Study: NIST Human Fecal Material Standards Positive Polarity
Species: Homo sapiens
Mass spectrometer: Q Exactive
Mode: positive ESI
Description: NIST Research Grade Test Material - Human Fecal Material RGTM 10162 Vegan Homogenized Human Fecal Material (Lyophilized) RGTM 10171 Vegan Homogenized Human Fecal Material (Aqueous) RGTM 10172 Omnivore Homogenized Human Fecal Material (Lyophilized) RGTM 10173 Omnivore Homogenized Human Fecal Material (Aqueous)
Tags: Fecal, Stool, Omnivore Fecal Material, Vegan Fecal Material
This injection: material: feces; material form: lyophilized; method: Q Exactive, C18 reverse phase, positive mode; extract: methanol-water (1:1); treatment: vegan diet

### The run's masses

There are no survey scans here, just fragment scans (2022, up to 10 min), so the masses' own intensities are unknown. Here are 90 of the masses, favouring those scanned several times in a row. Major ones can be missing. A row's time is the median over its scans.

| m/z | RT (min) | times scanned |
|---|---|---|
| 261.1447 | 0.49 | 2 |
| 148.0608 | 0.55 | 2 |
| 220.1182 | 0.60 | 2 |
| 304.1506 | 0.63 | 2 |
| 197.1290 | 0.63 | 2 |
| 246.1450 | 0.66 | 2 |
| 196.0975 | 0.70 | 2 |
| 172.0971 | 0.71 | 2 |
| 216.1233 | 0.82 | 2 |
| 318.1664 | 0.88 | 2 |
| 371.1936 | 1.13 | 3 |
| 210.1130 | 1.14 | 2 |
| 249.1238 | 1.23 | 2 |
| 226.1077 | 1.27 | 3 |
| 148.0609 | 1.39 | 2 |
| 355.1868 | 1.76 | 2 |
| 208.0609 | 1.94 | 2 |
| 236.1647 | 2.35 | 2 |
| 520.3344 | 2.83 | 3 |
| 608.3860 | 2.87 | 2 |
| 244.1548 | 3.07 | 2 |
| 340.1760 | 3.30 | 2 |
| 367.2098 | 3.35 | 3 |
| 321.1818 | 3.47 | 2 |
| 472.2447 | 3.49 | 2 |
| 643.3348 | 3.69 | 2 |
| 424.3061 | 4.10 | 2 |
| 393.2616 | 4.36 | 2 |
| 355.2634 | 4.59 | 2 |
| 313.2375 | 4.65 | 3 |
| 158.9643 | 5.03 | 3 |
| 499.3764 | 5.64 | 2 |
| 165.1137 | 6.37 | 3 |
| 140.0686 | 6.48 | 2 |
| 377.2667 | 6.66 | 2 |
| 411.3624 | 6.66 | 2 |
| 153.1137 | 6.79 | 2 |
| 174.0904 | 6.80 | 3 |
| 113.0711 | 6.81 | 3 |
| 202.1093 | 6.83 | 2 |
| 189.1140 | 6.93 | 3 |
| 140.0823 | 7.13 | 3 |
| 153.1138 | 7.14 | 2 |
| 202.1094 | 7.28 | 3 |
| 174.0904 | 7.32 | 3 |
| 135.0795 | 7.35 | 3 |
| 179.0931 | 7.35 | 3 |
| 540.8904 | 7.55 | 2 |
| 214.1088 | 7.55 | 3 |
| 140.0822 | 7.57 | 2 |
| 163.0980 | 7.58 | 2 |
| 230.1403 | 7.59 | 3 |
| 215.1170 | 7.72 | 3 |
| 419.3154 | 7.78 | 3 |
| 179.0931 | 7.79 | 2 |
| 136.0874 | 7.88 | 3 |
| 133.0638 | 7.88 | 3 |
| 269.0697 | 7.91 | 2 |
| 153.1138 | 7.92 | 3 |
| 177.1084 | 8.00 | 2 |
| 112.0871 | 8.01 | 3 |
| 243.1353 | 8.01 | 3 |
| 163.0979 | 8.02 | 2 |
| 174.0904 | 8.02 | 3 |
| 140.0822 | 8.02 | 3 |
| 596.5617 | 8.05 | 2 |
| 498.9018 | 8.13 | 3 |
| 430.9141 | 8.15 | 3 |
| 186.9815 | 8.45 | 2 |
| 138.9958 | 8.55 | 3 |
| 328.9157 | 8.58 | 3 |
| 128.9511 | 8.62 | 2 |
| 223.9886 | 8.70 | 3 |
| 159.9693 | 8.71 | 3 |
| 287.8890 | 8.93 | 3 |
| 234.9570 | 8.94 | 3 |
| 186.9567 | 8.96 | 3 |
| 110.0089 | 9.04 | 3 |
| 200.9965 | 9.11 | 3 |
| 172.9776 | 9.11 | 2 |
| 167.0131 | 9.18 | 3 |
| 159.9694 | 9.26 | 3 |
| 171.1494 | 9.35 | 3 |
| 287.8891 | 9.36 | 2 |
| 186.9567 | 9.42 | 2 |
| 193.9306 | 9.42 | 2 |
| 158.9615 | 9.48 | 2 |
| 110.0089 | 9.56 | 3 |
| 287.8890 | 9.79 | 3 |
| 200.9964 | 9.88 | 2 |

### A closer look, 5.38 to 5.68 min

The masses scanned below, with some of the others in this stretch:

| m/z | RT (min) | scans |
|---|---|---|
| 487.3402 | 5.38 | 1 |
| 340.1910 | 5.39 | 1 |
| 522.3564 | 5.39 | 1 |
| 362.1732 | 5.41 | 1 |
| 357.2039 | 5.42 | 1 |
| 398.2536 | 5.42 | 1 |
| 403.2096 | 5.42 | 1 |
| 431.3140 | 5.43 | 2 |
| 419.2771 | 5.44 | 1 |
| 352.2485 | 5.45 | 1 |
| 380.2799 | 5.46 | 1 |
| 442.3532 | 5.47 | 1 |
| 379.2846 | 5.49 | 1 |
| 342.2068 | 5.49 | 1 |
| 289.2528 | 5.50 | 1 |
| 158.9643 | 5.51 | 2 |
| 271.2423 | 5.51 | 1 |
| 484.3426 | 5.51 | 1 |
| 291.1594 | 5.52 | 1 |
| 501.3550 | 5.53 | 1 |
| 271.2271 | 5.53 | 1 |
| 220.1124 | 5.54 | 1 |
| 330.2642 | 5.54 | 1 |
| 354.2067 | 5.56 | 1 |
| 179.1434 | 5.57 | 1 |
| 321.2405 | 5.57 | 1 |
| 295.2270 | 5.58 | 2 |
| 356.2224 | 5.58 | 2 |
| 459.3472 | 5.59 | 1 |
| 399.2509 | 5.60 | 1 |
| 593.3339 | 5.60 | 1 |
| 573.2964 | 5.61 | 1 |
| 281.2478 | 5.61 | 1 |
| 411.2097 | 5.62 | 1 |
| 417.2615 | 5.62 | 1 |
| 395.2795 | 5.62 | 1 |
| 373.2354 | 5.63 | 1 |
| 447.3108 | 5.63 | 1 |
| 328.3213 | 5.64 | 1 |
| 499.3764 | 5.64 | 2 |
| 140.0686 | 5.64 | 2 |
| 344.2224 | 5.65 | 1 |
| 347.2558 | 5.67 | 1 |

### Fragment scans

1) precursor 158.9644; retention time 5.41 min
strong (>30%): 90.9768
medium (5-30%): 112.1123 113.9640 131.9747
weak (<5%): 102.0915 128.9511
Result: Likely salt cluster ion. (p = 0.80)

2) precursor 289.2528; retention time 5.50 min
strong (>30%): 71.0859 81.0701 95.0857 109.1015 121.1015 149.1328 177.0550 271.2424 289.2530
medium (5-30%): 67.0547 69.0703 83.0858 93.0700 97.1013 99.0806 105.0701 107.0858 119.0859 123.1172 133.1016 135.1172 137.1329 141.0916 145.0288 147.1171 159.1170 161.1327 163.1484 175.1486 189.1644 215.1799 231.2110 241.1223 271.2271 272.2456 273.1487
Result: The ion is C20H33O+. (p = 1.00).
Fragment ions: m/z 67.0547 C5H7+; m/z 69.0703 C5H9+; m/z 71.0859 C5H11+; m/z 81.0701 C6H9+; m/z 83.0858 C6H11+; m/z 93.0700 C7H9+ loss of C13H24O; m/z 95.0857 C7H11+ loss of C13H22O; m/z 97.1013 C7H13+ loss of C13H20O; m/z 99.0806 C6H11O+ loss of C14H22; m/z 105.0701 C8H9+ loss of C12H24O; m/z 107.0858 C8H11+ loss of C12H22O; m/z 109.1015 C8H13+ loss of C12H20O; m/z 119.0859 C9H11+ loss of C11H22O; m/z 121.1015 C9H13+ loss of C11H20O; m/z 123.1172 C9H15+ loss of C11H18O; m/z 133.1016 C10H13+ loss of C10H20O; m/z 135.1172 C10H15+ loss of C10H18O; m/z 137.1329 C10H17+ loss of C10H16O; m/z 147.1171 C11H15+ loss of C9H18O; m/z 149.1328 C11H17+ loss of C9H16O; m/z 159.1170 C12H15+ loss of C8H18O; m/z 161.1327 C12H17+ loss of C8H16O; m/z 163.1484 C12H19+ loss of C8H14O; m/z 175.1486 C13H19+ loss of C7H14O; m/z 189.1644 C14H21+ loss of C6H12O; m/z 215.1799 C16H23+ loss of C4H10O; m/z 231.2110 C17H27+ loss of C3H6O; m/z 271.2424 C20H31+ loss of H2O; m/z 289.2530 precursor

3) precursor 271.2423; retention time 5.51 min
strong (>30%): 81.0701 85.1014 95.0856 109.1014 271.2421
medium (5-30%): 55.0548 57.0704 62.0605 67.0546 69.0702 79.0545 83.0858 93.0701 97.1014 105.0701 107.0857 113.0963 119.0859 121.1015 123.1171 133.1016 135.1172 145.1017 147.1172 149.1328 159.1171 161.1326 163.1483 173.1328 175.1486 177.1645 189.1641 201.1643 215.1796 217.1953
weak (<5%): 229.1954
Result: The ion is C20H31+. (p = 1.00).
Fragment ions: m/z 55.0548 C4H7+; m/z 57.0704 C4H9+; m/z 67.0546 C5H7+; m/z 69.0702 C5H9+; m/z 79.0545 C6H7+ loss of C14H24; m/z 81.0701 C6H9+ loss of C14H22; m/z 83.0858 C6H11+ loss of C14H20; m/z 85.1014 C6H13+ loss of C14H18; m/z 93.0701 C7H9+ loss of C13H22; m/z 95.0856 C7H11+ loss of C13H20; m/z 97.1014 C7H13+ loss of C13H18; m/z 105.0701 C8H9+ loss of C12H22; m/z 107.0857 C8H11+ loss of C12H20; m/z 109.1014 C8H13+ loss of C12H18; m/z 119.0859 C9H11+ loss of C11H20; m/z 121.1015 C9H13+ loss of C11H18; m/z 123.1171 C9H15+ loss of C11H16; m/z 133.1016 C10H13+ loss of C10H18; m/z 135.1172 C10H15+ loss of C10H16; m/z 145.1017 C11H13+ loss of C9H18; m/z 147.1172 C11H15+ loss of C9H16; m/z 149.1328 C11H17+ loss of C9H14; m/z 159.1171 C12H15+ loss of C8H16; m/z 161.1326 C12H17+ loss of C8H14; m/z 163.1483 C12H19+ loss of C8H12; m/z 173.1328 C13H17+ loss of C7H14; m/z 175.1486 C13H19+ loss of C7H12; m/z 177.1645 C13H21+ loss of C7H10; m/z 189.1641 C14H21+ loss of C6H10; m/z 201.1643 C15H21+ loss of C5H10; m/z 215.1796 C16H23+ loss of C4H8; m/z 217.1953 C16H25+ loss of C4H6; m/z 229.1954 C17H25+ loss of C3H6; m/z 271.2421 precursor

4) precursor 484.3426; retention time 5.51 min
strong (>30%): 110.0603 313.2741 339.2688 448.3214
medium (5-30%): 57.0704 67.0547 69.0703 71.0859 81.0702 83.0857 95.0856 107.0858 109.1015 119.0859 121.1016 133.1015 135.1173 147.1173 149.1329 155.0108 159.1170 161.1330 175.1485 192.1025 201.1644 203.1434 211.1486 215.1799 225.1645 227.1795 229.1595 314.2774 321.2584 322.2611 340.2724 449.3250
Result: Likely formula C30H45NO4 ([M+H]+, ion C30H46NO4+). (p = 0.95).
Fragment ions: m/z 57.0704 C4H9+; m/z 67.0547 C5H7+; m/z 69.0703 C5H9+; m/z 71.0859 C5H11+; m/z 81.0702 C6H9+; m/z 83.0857 C6H11+; m/z 95.0856 C7H11+; m/z 107.0858 C8H11+; m/z 109.1015 C8H13+; m/z 110.0603 C6H8NO+; m/z 119.0859 C9H11+; m/z 121.1016 C9H13+; m/z 133.1015 C10H13+; m/z 135.1173 C10H15+; m/z 147.1173 C11H15+; m/z 149.1329 C11H17+; m/z 159.1170 C12H15+; m/z 161.1330 C12H17+; m/z 175.1485 C13H19+; m/z 192.1025 C11H14NO2+; m/z 201.1644 C15H21+; m/z 203.1434 C14H19O+; m/z 211.1486 C16H19+; m/z 215.1799 C16H23+; m/z 225.1645 C17H21+; m/z 227.1795 C17H23+; m/z 229.1595 C16H21O+; m/z 313.2741 C19H37O3+ loss of C11H9NO; m/z 321.2584 C24H33+ loss of C6H13NO4; m/z 339.2688 C24H35O+ loss of C6H11NO3; m/z 448.3214 C30H42NO2+ loss of 2 H2O
Chance of each structure for C30H45NO4 [M+H]+: CC(CCC(=O)Nc1ccccc1O)C1CCC2C3CCC4CC(O)CCC4(C)C3CC(O)C12C (in silico) (0.13); not listed (0.87)

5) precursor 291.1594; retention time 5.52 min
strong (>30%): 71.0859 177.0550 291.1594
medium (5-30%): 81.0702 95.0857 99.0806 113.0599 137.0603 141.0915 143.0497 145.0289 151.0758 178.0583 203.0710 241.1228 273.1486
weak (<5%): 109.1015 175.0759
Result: [M+H]+ of C17H22O4; best candidate, uncertain: 3-hydroxy-1-(4-hydroxy-3-methoxyphenyl)deca-1,3-dien-5-one, CCCCCC(=O)C=C(O)C=Cc1ccc(O)c(OC)c1. (p = 0.54).
Fragment ions: m/z 71.0859 C5H11+; m/z 81.0702 C6H9+; m/z 95.0857 C7H11+ loss of C10H12O4; m/z 99.0806 C6H11O+ loss of C11H12O3; m/z 109.1015 C8H13+ loss of C9H10O4; m/z 113.0599 C6H9O2+ loss of C11H14O2; m/z 137.0603 C8H9O2+ loss of C9H14O2; m/z 141.0915 C8H13O2+ loss of C9H10O2; m/z 143.0497 C10H7O+ loss of C7H16O3; m/z 145.0289 C9H5O2+ loss of C8H18O2; m/z 151.0758 C9H11O2+ loss of C8H12O2; m/z 175.0759 C11H11O2+ loss of C6H12O2; m/z 177.0550 C10H9O3+ loss of C7H14O; m/z 203.0710 C12H11O3+ loss of C5H12O; m/z 241.1228 C16H17O2+; m/z 273.1486 C17H21O3+ loss of H2O; m/z 291.1594 precursor
Chance of each structure for C17H22O4 [M+H]+: 3-hydroxy-1-(4-hydroxy-3-methoxyphenyl)deca-1,3-dien-5-one, CCCCCC(=O)C=C(O)C=Cc1ccc(O)c(OC)c1 (0.54); CCCCCC(=O)C=C(O)C=Cc1ccc(O)c(CO)c1 (0.04); not listed (0.42)

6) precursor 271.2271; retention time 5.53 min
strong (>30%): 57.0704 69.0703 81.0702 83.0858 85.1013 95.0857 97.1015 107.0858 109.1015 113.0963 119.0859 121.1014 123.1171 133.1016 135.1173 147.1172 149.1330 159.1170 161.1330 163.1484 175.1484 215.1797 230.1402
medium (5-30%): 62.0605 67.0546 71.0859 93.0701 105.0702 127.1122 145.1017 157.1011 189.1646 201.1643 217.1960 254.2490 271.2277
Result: Likely formula C16H30O3 ([M+H]+, ion C16H31O3+). (p = 0.84).
Fragment ions: m/z 57.0704 C4H9+; m/z 67.0546 C5H7+; m/z 69.0703 C5H9+; m/z 71.0859 C5H11+; m/z 81.0702 C6H9+ loss of C10H22O3; m/z 83.0858 C6H11+ loss of C10H20O3; m/z 85.1013 C6H13+ loss of C10H18O3; m/z 93.0701 C7H9+; m/z 95.0857 C7H11+ loss of C9H20O3; m/z 97.1015 C7H13+ loss of C9H18O3; m/z 105.0702 C8H9+; m/z 107.0858 C8H11+; m/z 109.1015 C8H13+ loss of C8H18O3; m/z 113.0963 C7H13O+ loss of C9H18O2; m/z 119.0859 C9H11+; m/z 121.1014 C9H13+; m/z 123.1171 C9H15+ loss of C7H16O3; m/z 127.1122 C8H15O+ loss of C8H16O2; m/z 133.1016 C10H13+; m/z 135.1173 C10H15+; m/z 145.1017 C11H13+; m/z 147.1172 C11H15+; m/z 149.1330 C11H17+; m/z 175.1484 C13H19+; m/z 189.1646 C14H21+; m/z 201.1643 C15H21+; m/z 217.1960 C16H25+ loss of 3 H2O; m/z 271.2277 precursor

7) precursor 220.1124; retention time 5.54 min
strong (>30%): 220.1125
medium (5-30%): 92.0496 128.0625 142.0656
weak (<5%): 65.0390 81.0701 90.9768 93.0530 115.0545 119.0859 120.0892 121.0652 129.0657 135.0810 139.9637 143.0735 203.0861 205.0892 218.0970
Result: [M+H]+ of C16H13N; best candidate, uncertain: N-Phenyl-1-naphthylamine, c1ccc(Nc2cccc3ccccc23)cc1. (p = 0.54). Likely class: Naphthalenes.
Fragment ions: m/z 65.0390 C5H5+ loss of C11H9N; m/z 81.0701 C6H9+ loss of C10H5N; m/z 92.0496 C6H6N+ loss of C10H8; m/z 115.0545 C9H7+ loss of C7H7N; m/z 128.0625 C10H8+•; m/z 142.0656 C10H8N+ loss of C6H6; m/z 143.0735 C10H9N+•; m/z 203.0861 C16H11+ loss of NH3; m/z 205.0892 C15H11N+•; m/z 220.1125 precursor
Chance of each structure for C16H13N [M+H]+: N-Phenyl-1-naphthylamine, c1ccc(Nc2cccc3ccccc23)cc1 (0.54); N-phenyl-3H-naphthalen-2-imine, C1=c2ccccc2=CC(=Nc2ccccc2)C1 (0.22); not listed (0.24)

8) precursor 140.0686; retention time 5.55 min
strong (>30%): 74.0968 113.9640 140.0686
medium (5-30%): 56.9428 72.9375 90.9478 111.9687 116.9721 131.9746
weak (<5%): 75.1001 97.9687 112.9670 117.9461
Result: Likely inorganic or metal-containing ion. A better scan would help confirm this. (p = 0.78)

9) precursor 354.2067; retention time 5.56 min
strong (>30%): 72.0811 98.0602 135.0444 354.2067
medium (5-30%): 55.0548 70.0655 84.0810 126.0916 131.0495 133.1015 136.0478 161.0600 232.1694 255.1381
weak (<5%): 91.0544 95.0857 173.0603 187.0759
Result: The ion is C22H28NO3+. (p = 1.00).
Fragment ions: m/z 55.0548 C4H7+; m/z 70.0655 C4H8N+; m/z 72.0811 C4H10N+; m/z 84.0810 C5H10N+; m/z 91.0544 C7H7+; m/z 95.0857 C7H11+; m/z 98.0602 C5H8NO+; m/z 126.0916 C7H12NO+; m/z 131.0495 C9H7O+; m/z 133.1015 C10H13+; m/z 135.0444 C8H7O2+; m/z 161.0600 C10H9O2+ loss of C12H19NO; m/z 173.0603 C11H9O2+ loss of C11H19NO; m/z 187.0759 C12H11O2+ loss of C10H17NO; m/z 232.1694 C15H22NO+ loss of C7H6O2; m/z 255.1381 C17H19O2+ loss of C5H9NO; m/z 354.2067 precursor

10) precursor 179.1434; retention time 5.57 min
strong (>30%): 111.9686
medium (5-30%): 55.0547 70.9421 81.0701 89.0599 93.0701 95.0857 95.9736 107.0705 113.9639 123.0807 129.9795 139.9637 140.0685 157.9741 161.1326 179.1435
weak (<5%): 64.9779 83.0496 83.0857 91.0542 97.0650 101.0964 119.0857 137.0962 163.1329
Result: Ion formula probably C12H19O+. Some main peaks are unassigned, so the spectrum may be mixed.

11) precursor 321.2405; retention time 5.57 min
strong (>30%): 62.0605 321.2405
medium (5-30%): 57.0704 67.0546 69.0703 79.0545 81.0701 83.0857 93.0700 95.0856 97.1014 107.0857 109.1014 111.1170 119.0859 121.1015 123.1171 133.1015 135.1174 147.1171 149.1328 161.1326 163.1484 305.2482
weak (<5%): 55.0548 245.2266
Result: The ion is C18H34NaO3+. (p = 0.91).
Fragment ions: m/z 55.0548 C4H7+; m/z 57.0704 C4H9+; m/z 67.0546 C5H7+; m/z 69.0703 C5H9+; m/z 79.0545 C6H7+; m/z 81.0701 C6H9+; m/z 83.0857 C6H11+; m/z 93.0700 C7H9+; m/z 95.0856 C7H11+; m/z 97.1014 C7H13+; m/z 107.0857 C8H11+; m/z 109.1014 C8H13+; m/z 111.1170 C8H15+; m/z 119.0859 C9H11+; m/z 121.1015 C9H13+; m/z 123.1171 C9H15+ loss of C9H19NaO3; m/z 133.1015 C10H13+; m/z 135.1174 C10H15+; m/z 147.1171 C11H15+; m/z 149.1328 C11H17+; m/z 161.1326 C12H17+; m/z 163.1484 C12H19+; m/z 245.2266 C18H29+; m/z 321.2405 precursor
Chance of each structure for C18H34O3 [M+Na]+: FA 18:1+1O, CCCCCCCCC1OC1CCCCCCCC(=O)O (0.28); not listed (0.72)

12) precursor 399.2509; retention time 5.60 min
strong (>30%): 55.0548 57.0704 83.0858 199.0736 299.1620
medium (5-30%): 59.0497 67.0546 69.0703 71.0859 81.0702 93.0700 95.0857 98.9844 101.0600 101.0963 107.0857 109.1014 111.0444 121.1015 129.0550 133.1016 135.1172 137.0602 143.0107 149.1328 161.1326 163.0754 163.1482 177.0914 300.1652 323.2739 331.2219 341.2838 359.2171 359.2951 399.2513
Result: [M+H]+ of C18H39O7P; best candidate, uncertain: Tri(butoxyethyl)phosphate, CCCCOCCOP(=O)(OCCOCCCC)OCCOCCCC. (p = 0.66).
Fragment ions: m/z 55.0548 C4H7+; m/z 57.0704 C4H9+; m/z 59.0497 C3H7O+; m/z 67.0546 C5H7+; m/z 69.0703 C5H9+; m/z 71.0859 C5H11+; m/z 81.0702 C6H9+; m/z 83.0858 C6H11+; m/z 93.0700 C7H9+; m/z 95.0857 C7H11+; m/z 98.9844 H4O4P+; m/z 101.0600 C5H9O2+; m/z 101.0963 C6H13O+; m/z 107.0857 C8H11+; m/z 109.1014 C8H13+; m/z 111.0444 C6H7O2+; m/z 121.1015 C9H13+; m/z 129.0550 C6H9O3+; m/z 133.1016 C10H13+; m/z 135.1172 C10H15+; m/z 137.0602 C8H9O2+; m/z 143.0107 C2H8O5P+; m/z 149.1328 C11H17+; m/z 161.1326 C12H17+; m/z 163.0754 C10H11O2+; m/z 163.1482 C12H19+; m/z 177.0914 C11H13O2+; m/z 199.0736 C6H16O5P+; m/z 299.1620 C12H28O6P+ loss of C6H12O; m/z 399.2513 precursor
Chance of each structure for C18H39O7P [M+H]+: Tri(butoxyethyl)phosphate, CCCCOCCOP(=O)(OCCOCCCC)OCCOCCCC (0.66); tris[2-(2-methylpropoxy)ethyl] phosphate, CC(C)COCCOP(=O)(OCCOCC(C)C)OCCOCC(C)C (0.03); tris(2-butan-2-yloxyethyl) phosphate, CCC(C)OCCOP(=O)(OCCOC(C)CC)OCCOC(C)CC (0.03); not listed (0.28)

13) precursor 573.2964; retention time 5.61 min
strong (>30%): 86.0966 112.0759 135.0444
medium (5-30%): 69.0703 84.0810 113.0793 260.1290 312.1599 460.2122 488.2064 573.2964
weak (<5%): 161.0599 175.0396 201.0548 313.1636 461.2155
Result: Likely formula C34H40N2O6 ([M+H]+, ion C34H41N2O6+). (p = 0.98).
Fragment ions: m/z 69.0703 C5H9+; m/z 84.0810 C5H10N+; m/z 86.0966 C5H12N+; m/z 112.0759 C6H10NO+; m/z 135.0444 C8H7O2+; m/z 161.0599 C10H9O2+; m/z 175.0396 C10H7O3+; m/z 201.0548 C12H9O3+; m/z 260.1290 C15H18NO3+; m/z 312.1599 C19H22NO3+; m/z 460.2122 C28H30NO5+ loss of C6H11NO; m/z 488.2064 C29H30NO6+ loss of C5H11N; m/z 573.2964 precursor

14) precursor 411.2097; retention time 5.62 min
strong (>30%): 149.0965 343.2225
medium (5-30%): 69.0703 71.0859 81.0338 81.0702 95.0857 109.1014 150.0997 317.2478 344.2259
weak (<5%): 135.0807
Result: Low-mass fragments fit 149.0965 C10H13O+, 109.1014 C8H13+, 95.0857 C7H11+, 81.0702 C6H9+, 81.0338 C5H5O+, 71.0859 C5H11+, 69.0703 C5H9+. No formula scored well. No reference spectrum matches.

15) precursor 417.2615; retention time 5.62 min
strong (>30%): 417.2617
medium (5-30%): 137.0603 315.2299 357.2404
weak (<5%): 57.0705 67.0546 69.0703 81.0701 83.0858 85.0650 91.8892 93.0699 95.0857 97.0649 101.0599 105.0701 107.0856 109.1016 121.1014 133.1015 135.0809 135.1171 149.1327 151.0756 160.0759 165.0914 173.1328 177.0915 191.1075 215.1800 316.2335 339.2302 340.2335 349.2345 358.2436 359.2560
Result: Ion formula probably C23H38NaO5+. (p = 0.83).
Fragment ions: m/z 57.0705 C4H9+; m/z 67.0546 C5H7+; m/z 69.0703 C5H9+; m/z 81.0701 C6H9+; m/z 83.0858 C6H11+; m/z 85.0650 C5H9O+; m/z 93.0699 C7H9+; m/z 95.0857 C7H11+; m/z 97.0649 C6H9O+; m/z 101.0599 C5H9O2+; m/z 105.0701 C8H9+; m/z 107.0856 C8H11+; m/z 109.1016 C8H13+; m/z 121.1014 C9H13+; m/z 133.1015 C10H13+; m/z 135.0809 C9H11O+; m/z 135.1171 C10H15+; m/z 137.0603 C8H9O2+; m/z 149.1327 C11H17+; m/z 151.0756 C9H11O2+; m/z 165.0914 C10H13O2+; m/z 173.1328 C13H17+; m/z 177.0915 C11H13O2+; m/z 191.1075 C12H15O2+; m/z 215.1800 C16H23+; m/z 315.2299 C19H32NaO2+ loss of C4H6O3; m/z 339.2302 C21H32NaO2+ loss of C2H6O3; m/z 349.2345 C19H34NaO4+ loss of C4H4O; m/z 357.2404 C21H34NaO3+ loss of C2H4O2; m/z 359.2560 C21H36NaO3+ loss of C2H2O2; m/z 417.2617 precursor

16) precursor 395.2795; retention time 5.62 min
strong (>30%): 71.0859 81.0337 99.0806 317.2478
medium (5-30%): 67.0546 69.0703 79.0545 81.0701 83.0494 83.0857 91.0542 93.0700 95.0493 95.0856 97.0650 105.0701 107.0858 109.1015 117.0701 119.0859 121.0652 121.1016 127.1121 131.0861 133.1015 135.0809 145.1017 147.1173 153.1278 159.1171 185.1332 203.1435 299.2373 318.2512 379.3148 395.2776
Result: Likely formula C23H38O5 ([M+H]+, ion C23H39O5+). Another ion of the same compound would help confirm this. (p = 0.87).
Fragment ions: m/z 67.0546 C5H7+; m/z 69.0703 C5H9+; m/z 71.0859 C5H11+; m/z 79.0545 C6H7+; m/z 81.0337 C5H5O+; m/z 81.0701 C6H9+; m/z 83.0494 C5H7O+; m/z 83.0857 C6H11+; m/z 91.0542 C7H7+; m/z 93.0700 C7H9+; m/z 95.0493 C6H7O+; m/z 95.0856 C7H11+; m/z 97.0650 C6H9O+; m/z 99.0806 C6H11O+; m/z 105.0701 C8H9+; m/z 107.0858 C8H11+; m/z 109.1015 C8H13+; m/z 117.0701 C9H9+; m/z 119.0859 C9H11+; m/z 121.0652 C8H9O+; m/z 121.1016 C9H13+; m/z 127.1121 C8H15O+; m/z 131.0861 C10H11+; m/z 133.1015 C10H13+; m/z 135.0809 C9H11O+; m/z 145.1017 C11H13+; m/z 147.1173 C11H15+; m/z 153.1278 C10H17O+; m/z 159.1171 C12H15+; m/z 185.1332 C14H17+; m/z 203.1435 C14H19O+ loss of C9H20O4; m/z 299.2373 C21H31O+; m/z 317.2478 C21H33O2+ loss of C2H6O3; m/z 395.2776 precursor

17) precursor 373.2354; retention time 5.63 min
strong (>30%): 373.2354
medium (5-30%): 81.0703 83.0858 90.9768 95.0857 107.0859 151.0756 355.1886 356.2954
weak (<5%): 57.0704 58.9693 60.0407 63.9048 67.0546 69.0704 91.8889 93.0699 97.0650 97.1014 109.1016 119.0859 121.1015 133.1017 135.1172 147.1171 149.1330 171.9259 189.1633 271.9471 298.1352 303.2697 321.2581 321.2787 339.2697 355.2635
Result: The ion is C21H34NaO4+. Another ion of the same compound would help confirm this. (p = 0.94).
Fragment ions: m/z 57.0704 C4H9+; m/z 67.0546 C5H7+; m/z 69.0704 C5H9+; m/z 81.0703 C6H9+; m/z 83.0858 C6H11+; m/z 93.0699 C7H9+; m/z 95.0857 C7H11+; m/z 97.0650 C6H9O+; m/z 97.1014 C7H13+; m/z 107.0859 C8H11+; m/z 109.1016 C8H13+; m/z 119.0859 C9H11+; m/z 121.1015 C9H13+; m/z 133.1017 C10H13+; m/z 135.1172 C10H15+; m/z 147.1171 C11H15+; m/z 149.1330 C11H17+; m/z 151.0756 C9H11O2+; m/z 189.1633 C14H21+ loss of C7H13NaO4; m/z 373.2354 precursor

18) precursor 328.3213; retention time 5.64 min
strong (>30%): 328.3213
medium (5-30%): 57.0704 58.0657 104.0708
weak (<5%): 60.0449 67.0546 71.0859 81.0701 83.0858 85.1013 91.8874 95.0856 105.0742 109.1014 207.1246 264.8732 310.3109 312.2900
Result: [M+H]+ of C20H41NO2; probably carboxymethyl-hexadecyl-dimethylazanium, CCCCCCCCCCCCCCCC[N+](C)(C)CC(=O)[O-] or a near isomer. (p = 0.78). Likely class: Carboxylic acids and derivatives.
Fragment ions: m/z 57.0704 C4H9+; m/z 58.0657 C3H8N+; m/z 60.0449 C2H6NO+; m/z 67.0546 C5H7+; m/z 71.0859 C5H11+; m/z 81.0701 C6H9+; m/z 83.0858 C6H11+; m/z 85.1013 C6H13+; m/z 95.0856 C7H11+; m/z 104.0708 C4H10NO2+; m/z 109.1014 C8H13+; m/z 310.3109 C20H40NO+ loss of H2O; m/z 312.2900 C19H38NO2+ loss of CH4; m/z 328.3213 precursor

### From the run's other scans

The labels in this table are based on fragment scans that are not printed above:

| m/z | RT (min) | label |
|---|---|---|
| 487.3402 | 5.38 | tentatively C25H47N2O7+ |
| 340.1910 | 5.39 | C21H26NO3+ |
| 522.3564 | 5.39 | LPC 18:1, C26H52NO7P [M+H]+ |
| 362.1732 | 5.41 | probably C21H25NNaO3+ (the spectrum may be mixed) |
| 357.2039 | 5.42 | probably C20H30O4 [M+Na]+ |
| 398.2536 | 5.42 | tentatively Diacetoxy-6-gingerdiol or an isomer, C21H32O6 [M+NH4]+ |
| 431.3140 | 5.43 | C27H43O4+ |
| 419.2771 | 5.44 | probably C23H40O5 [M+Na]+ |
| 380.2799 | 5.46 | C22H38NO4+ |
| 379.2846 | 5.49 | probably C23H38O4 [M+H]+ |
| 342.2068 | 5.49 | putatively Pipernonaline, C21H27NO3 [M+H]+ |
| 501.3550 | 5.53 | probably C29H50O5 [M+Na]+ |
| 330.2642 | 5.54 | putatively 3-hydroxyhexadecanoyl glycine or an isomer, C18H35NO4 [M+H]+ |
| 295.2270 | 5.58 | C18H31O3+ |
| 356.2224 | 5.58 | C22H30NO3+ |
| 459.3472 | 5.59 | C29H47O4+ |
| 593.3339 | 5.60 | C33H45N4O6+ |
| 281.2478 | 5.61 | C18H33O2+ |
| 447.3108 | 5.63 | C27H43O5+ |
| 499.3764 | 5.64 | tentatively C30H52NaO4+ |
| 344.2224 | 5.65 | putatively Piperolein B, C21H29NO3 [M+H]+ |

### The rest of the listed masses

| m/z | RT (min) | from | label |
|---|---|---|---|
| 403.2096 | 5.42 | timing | probably [M+Na]+ of the molecule that gives 398.2536 (tentatively Diacetoxy-6-gingerdiol or an isomer) |
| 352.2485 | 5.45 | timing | probably [M+NH4]+ of the molecule that gives 357.2039 (C20H30O4) |
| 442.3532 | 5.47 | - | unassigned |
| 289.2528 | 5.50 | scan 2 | C20H33O+ |
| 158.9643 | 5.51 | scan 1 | probably a salt cluster ion |
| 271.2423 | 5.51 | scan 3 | C20H31+ |
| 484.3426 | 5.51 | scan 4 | probably C30H45NO4 [M+H]+ |
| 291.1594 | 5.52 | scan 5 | tentatively 3-hydroxy-1-(4-hydroxy-3-methoxyphenyl)deca-1,3-dien-5-one, C17H22O4 [M+H]+ |
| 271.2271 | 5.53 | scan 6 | probably C16H30O3 [M+H]+ |
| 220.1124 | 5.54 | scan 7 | tentatively N-Phenyl-1-naphthylamine, C16H13N [M+H]+, usually a lab contaminant |
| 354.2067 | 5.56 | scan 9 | C22H28NO3+ |
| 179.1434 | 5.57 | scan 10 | tentatively C12H19O+ (the spectrum may be mixed) |
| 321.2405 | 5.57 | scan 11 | C18H34NaO3+ |
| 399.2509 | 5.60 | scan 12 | tentatively Tri(butoxyethyl)phosphate, C18H39O7P [M+H]+, usually a lab contaminant |
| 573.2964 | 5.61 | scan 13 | probably C34H40N2O6 [M+H]+ |
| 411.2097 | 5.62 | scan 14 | unassigned |
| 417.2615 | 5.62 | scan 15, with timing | probably [M+Na]+ of the molecule that gives 395.2795 (C23H38O5) |
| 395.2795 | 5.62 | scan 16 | probably C23H38O5 [M+H]+ |
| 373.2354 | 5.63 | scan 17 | probably C21H34NaO4+ |
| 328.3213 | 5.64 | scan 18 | likely carboxymethyl-hexadecyl-dimethylazanium or an isomer, C20H41NO2 [M+H]+, usually a lab contaminant |
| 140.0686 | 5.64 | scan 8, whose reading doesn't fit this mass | unassigned |
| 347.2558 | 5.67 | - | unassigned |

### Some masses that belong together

- At 5.42 min, 2 masses probably come from one molecule, C20H30O4: 357.2039 [M+Na]+ and 352.2485 [M+NH4]+.
- At 5.42 min, 2 masses probably come from one molecule, tentatively Diacetoxy-6-gingerdiol or an isomer (C21H32O6): 398.2536 [M+NH4]+ and 403.2096 [M+Na]+.
- At 5.62 min, 2 masses probably come from one molecule, C23H38O5: 395.2795 [M+H]+ and 417.2615 [M+Na]+.